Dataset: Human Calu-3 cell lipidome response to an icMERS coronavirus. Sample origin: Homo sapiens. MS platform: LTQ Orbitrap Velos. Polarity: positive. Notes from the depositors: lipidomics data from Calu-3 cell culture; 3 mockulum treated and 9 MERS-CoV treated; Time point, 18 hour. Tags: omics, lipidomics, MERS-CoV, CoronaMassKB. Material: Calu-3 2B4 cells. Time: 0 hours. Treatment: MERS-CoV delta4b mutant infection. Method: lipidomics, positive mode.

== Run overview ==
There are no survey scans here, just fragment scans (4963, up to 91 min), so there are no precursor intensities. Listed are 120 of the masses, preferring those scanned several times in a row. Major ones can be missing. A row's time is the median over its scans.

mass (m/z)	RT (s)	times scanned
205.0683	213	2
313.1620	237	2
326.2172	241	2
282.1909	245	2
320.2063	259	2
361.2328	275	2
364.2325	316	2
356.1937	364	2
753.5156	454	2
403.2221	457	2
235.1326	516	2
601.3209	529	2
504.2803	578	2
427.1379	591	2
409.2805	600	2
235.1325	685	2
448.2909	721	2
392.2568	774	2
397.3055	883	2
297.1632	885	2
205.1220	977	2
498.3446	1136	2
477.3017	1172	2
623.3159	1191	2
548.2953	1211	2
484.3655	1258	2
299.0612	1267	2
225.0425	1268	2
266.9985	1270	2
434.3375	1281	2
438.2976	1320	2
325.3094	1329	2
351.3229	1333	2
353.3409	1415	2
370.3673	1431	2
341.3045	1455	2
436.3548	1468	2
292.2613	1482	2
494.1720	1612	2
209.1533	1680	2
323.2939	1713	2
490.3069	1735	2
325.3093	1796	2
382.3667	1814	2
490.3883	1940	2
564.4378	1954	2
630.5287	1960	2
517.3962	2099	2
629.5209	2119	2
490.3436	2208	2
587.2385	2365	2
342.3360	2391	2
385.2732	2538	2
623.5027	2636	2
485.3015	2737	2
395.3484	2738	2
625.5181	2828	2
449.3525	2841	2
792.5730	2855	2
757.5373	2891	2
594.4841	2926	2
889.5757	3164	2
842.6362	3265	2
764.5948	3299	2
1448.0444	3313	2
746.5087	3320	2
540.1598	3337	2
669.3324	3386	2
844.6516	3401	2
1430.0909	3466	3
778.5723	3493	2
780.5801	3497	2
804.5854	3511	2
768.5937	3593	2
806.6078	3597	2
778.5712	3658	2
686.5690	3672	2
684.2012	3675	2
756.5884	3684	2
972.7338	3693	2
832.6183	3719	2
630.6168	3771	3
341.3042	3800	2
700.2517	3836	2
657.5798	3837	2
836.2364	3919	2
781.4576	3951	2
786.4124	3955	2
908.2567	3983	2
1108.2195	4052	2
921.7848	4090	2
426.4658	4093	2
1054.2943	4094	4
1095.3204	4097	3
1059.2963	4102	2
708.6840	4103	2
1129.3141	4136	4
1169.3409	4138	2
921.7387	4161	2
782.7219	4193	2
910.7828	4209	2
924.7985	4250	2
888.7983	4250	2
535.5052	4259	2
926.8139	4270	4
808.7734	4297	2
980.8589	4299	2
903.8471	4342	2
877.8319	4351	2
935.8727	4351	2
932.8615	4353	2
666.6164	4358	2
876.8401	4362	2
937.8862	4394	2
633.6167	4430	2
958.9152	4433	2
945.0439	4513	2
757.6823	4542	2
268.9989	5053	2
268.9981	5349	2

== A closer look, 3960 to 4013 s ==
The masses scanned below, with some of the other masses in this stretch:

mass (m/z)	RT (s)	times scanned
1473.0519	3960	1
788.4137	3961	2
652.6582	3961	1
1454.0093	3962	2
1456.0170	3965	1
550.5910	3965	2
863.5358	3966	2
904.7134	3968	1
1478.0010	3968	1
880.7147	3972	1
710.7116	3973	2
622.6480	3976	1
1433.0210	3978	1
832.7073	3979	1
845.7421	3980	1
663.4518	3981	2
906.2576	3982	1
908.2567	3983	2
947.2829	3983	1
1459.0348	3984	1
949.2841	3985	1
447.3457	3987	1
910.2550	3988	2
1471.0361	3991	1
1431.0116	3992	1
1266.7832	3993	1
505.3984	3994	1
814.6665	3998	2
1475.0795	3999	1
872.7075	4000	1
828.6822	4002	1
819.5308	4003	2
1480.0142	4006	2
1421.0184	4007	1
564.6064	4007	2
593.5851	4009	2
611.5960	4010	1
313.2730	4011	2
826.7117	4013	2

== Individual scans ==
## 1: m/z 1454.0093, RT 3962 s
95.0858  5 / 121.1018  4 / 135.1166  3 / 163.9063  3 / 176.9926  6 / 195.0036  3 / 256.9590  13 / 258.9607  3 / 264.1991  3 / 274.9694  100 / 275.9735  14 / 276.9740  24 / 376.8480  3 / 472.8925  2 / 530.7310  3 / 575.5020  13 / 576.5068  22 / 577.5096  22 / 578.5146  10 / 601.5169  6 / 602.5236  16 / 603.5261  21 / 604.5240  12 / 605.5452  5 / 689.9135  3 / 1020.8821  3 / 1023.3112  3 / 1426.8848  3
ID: Ion formula probably C81H147O17P2+. This ion alone may not settle the call.

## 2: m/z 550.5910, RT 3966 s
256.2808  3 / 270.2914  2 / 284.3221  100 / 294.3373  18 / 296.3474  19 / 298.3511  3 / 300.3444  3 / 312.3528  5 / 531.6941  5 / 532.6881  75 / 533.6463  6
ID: Composition C37H76NO+; not identified further. This scan alone may not settle the call.

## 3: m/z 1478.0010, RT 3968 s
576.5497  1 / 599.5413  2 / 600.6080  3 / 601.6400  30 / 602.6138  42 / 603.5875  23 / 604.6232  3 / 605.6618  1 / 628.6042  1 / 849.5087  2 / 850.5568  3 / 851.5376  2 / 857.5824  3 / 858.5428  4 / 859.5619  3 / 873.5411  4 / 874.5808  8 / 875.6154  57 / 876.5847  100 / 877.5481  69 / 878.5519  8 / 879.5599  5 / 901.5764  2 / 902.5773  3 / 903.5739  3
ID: Ion formula probably C81H148NaO17P2+. This scan alone may not settle the call. Much of the strong signal is not assigned to this ion.

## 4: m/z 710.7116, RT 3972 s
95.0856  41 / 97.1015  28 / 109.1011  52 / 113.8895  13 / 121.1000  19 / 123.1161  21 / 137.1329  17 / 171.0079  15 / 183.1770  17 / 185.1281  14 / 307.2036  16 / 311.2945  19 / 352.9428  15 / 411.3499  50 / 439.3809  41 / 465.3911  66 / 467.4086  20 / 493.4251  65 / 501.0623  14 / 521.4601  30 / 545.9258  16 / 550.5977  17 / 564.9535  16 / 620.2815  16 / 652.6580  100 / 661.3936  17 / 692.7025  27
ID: Losses from the precursor: H2O to 692.7025. By mass alone: 137.1329 C10H17+, 109.1011 C8H13+, 97.1015 C7H13+, 95.0856 C7H11+.

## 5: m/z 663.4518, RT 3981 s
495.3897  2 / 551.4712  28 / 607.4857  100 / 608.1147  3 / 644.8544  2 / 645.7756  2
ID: Composition C42H64O4P+; not identified further. This scan alone may not settle the call. Much of the strong signal is not assigned to this ion.

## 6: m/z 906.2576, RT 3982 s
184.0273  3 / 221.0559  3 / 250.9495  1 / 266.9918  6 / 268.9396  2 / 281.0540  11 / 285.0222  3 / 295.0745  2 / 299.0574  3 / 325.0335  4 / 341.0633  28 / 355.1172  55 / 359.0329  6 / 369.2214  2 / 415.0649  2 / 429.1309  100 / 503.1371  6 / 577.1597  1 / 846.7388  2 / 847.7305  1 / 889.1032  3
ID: Likely siloxane background ion. This scan alone may not settle the call. (p = 0.93)

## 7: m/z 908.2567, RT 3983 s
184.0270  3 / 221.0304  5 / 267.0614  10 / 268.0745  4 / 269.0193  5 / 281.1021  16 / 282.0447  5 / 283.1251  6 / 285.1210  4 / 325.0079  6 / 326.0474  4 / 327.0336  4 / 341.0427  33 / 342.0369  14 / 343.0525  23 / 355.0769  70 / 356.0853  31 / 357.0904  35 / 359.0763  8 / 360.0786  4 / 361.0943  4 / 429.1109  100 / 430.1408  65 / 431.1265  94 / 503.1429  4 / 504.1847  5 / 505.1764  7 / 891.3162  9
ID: Likely siloxane background ion. This scan alone may not settle the call. (p = 0.93)

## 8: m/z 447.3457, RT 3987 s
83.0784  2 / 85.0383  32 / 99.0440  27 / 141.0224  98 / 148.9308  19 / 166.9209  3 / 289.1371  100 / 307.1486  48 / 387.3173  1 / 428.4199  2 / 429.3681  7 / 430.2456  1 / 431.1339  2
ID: Ion formula probably C28H47O4+. This scan alone may not settle the call. Much of the strong signal is not assigned to this ion.

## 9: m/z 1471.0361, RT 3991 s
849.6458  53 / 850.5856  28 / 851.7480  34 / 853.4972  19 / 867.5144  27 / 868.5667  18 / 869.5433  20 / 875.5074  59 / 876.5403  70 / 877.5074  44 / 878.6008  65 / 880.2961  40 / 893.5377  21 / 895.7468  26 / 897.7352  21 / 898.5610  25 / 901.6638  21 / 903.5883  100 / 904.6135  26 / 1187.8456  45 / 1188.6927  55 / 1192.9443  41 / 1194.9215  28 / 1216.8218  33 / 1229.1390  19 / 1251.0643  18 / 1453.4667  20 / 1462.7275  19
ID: Ion formula probably C81H150NO17P2+. Much of the strong signal is not assigned to this ion.

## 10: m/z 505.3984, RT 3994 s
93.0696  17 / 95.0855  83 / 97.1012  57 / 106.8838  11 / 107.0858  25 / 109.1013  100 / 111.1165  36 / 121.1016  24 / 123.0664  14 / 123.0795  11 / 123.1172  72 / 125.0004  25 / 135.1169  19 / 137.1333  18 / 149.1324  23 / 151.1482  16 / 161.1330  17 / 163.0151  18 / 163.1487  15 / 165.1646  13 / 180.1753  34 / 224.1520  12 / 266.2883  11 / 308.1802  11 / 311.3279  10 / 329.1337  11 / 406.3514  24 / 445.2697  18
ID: Ranked ion formulas (unconfirmed): C30H53N2O4+, score 0.60. If right, neutral C30H52N2O4, [M+H]+. If C30H53N2O4+: peaks explained: 180.1753 C12H22N+, 165.1646 C12H21+, 163.1487 C12H19+, 161.1330 C12H17+, 151.1482 C11H19+, 149.1324 C11H17+, 137.1333 C10H17+, 135.1169 C10H15+, 123.1172 C9H15+, 121.1016 C9H13+, 111.1165 C8H15+, 109.1013 C8H13+, 107.0858 C8H11+, 97.1012 C7H13+, 95.0855 C7H11+, 93.0696 C7H9+.

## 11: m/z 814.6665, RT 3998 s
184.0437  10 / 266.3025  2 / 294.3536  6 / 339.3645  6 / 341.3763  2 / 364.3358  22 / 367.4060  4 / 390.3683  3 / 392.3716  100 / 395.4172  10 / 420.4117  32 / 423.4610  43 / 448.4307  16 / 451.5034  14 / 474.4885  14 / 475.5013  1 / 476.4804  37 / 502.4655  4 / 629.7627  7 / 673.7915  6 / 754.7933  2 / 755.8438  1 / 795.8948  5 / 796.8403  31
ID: Composition C47H93NO7P+; not identified further. This scan alone may not settle the call. Much of the strong signal is not assigned to this ion.

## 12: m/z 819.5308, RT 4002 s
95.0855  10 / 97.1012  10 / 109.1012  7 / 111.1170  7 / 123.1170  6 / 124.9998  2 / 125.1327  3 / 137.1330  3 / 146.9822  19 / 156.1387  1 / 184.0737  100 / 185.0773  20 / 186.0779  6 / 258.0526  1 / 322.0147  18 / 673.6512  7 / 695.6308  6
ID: By mass alone: 123.1170 C9H15+, 111.1170 C8H15+, 109.1012 C8H13+, 97.1012 C7H13+, 95.0855 C7H11+.

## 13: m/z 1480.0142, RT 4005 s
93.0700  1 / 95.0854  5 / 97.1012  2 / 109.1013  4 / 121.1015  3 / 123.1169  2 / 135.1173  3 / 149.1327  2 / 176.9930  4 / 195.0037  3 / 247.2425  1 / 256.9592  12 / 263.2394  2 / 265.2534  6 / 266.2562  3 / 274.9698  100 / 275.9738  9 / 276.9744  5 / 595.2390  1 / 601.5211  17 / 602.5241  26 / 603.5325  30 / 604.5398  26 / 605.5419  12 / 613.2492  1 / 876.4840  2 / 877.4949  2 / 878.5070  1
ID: Tentatively the lipid CL 72:5 (C81H148O17P2, [M+Na]+). What was isolated is the M+2 isotope of that ion. (p = 0.54)

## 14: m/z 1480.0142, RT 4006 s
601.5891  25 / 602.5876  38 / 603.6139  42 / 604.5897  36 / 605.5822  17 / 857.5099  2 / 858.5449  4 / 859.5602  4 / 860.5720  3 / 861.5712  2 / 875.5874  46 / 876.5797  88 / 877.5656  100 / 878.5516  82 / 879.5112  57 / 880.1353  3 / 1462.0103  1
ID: Ion formula probably C81H148NaO17P2+. What was isolated is the M+2 isotope of that ion.

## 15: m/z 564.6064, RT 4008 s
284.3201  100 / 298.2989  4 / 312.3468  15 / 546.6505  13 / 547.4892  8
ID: Composition C38H78NO+; not identified further. This scan alone may not settle the call.

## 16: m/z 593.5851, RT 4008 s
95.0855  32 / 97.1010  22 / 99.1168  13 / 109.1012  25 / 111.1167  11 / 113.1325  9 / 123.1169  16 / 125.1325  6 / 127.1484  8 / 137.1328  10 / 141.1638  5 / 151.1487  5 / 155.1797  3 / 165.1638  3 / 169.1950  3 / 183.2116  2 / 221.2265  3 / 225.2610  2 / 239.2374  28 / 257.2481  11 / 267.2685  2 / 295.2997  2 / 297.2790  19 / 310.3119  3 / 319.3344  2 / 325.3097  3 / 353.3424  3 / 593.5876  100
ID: Ion formula probably C39H77O3+. This scan alone may not settle the call. (p = 0.70).
Peak formulas, by exact mass: 95.0855 = C7H11+; 97.1010 = C7H13+; 99.1168 = C7H15+; 109.1012 = C8H13+; 111.1167 = C8H15+; 113.1325 = C8H17+; 123.1169 = C9H15+; 125.1325 = C9H17+; 127.1484 = C9H19+; 137.1328 = C10H17+; 141.1638 = C10H21+; 151.1487 = C11H19+; 155.1797 = C11H23+; 165.1638 = C12H21+; 169.1950 = C12H25+; 183.2116 = C13H27+; 221.2265 = C16H29+; 239.2374 = C16H31O+; 257.2481 = C16H33O2+; 267.2685 = C18H35O+; 295.2997 = C20H39O+; 297.2790 = C19H37O2+; 325.3097 = C21H41O2+; 353.3424 = C23H45O2+; 593.5876 = C39H77O3+ precursor

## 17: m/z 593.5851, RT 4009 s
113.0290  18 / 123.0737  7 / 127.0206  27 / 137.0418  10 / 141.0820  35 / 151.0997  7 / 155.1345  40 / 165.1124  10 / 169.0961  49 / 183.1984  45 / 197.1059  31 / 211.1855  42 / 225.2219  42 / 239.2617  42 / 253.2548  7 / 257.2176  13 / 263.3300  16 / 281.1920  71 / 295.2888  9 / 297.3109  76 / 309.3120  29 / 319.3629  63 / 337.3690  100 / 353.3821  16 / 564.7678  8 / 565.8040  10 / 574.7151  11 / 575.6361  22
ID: Ion formula probably C39H77O3+. This scan alone may not settle the call. Much of the strong signal is not assigned to this ion.

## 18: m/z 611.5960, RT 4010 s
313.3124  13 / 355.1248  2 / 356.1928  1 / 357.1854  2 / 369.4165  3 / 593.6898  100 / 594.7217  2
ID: Ion formula probably C39H79O4+. This scan alone may not settle the call. Much of the strong signal is not assigned to this ion.

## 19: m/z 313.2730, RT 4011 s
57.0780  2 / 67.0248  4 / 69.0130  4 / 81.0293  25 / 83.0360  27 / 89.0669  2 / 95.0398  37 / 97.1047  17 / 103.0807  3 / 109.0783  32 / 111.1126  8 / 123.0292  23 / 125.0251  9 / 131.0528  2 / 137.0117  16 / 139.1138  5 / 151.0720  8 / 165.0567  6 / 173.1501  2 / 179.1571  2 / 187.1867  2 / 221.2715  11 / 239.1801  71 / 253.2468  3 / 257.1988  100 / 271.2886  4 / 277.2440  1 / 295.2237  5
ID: Composition C19H37O3+; not identified further. This scan alone may not settle the call. Much of the strong signal is not assigned to this ion.

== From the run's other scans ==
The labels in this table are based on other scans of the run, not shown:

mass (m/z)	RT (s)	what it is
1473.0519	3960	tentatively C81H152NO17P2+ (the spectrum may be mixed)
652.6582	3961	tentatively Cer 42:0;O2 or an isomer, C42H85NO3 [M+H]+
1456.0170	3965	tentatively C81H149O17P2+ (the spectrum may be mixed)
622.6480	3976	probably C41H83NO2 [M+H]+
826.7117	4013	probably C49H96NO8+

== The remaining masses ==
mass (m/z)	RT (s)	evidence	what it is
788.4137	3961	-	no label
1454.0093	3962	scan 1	tentatively C81H147O17P2+
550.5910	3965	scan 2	probably C37H76NO+
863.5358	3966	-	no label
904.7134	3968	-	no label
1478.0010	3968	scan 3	tentatively C81H148NaO17P2+ (the spectrum may be mixed)
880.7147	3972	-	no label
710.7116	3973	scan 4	no label
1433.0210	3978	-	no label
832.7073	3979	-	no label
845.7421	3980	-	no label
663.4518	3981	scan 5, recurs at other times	probably C42H64O4P+ (the spectrum may be mixed) (perhaps background, or a peak's tail)
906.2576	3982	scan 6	probably a siloxane background ion
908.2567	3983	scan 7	probably a siloxane background ion
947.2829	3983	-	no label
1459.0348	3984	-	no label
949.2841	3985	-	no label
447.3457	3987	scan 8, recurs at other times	tentatively C28H47O4+ (the spectrum may be mixed) (perhaps background, or a peak's tail)
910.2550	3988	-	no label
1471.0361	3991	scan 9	tentatively C81H150NO17P2+ (the spectrum may be mixed)
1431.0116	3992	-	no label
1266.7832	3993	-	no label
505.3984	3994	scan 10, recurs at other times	no label (perhaps background, or a peak's tail)
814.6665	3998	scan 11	probably C47H93NO7P+ (the spectrum may be mixed)
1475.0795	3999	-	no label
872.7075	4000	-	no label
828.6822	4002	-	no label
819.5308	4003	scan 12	no label
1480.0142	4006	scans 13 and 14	perhaps an isotope peak of C81H148NaO17P2+
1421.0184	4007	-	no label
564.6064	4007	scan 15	probably C38H78NO+
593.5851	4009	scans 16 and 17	tentatively C39H77O3+
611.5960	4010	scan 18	tentatively C39H79O4+ (the spectrum may be mixed)
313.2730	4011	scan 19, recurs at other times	probably C19H37O3+ (the spectrum may be mixed) (perhaps background, or a peak's tail)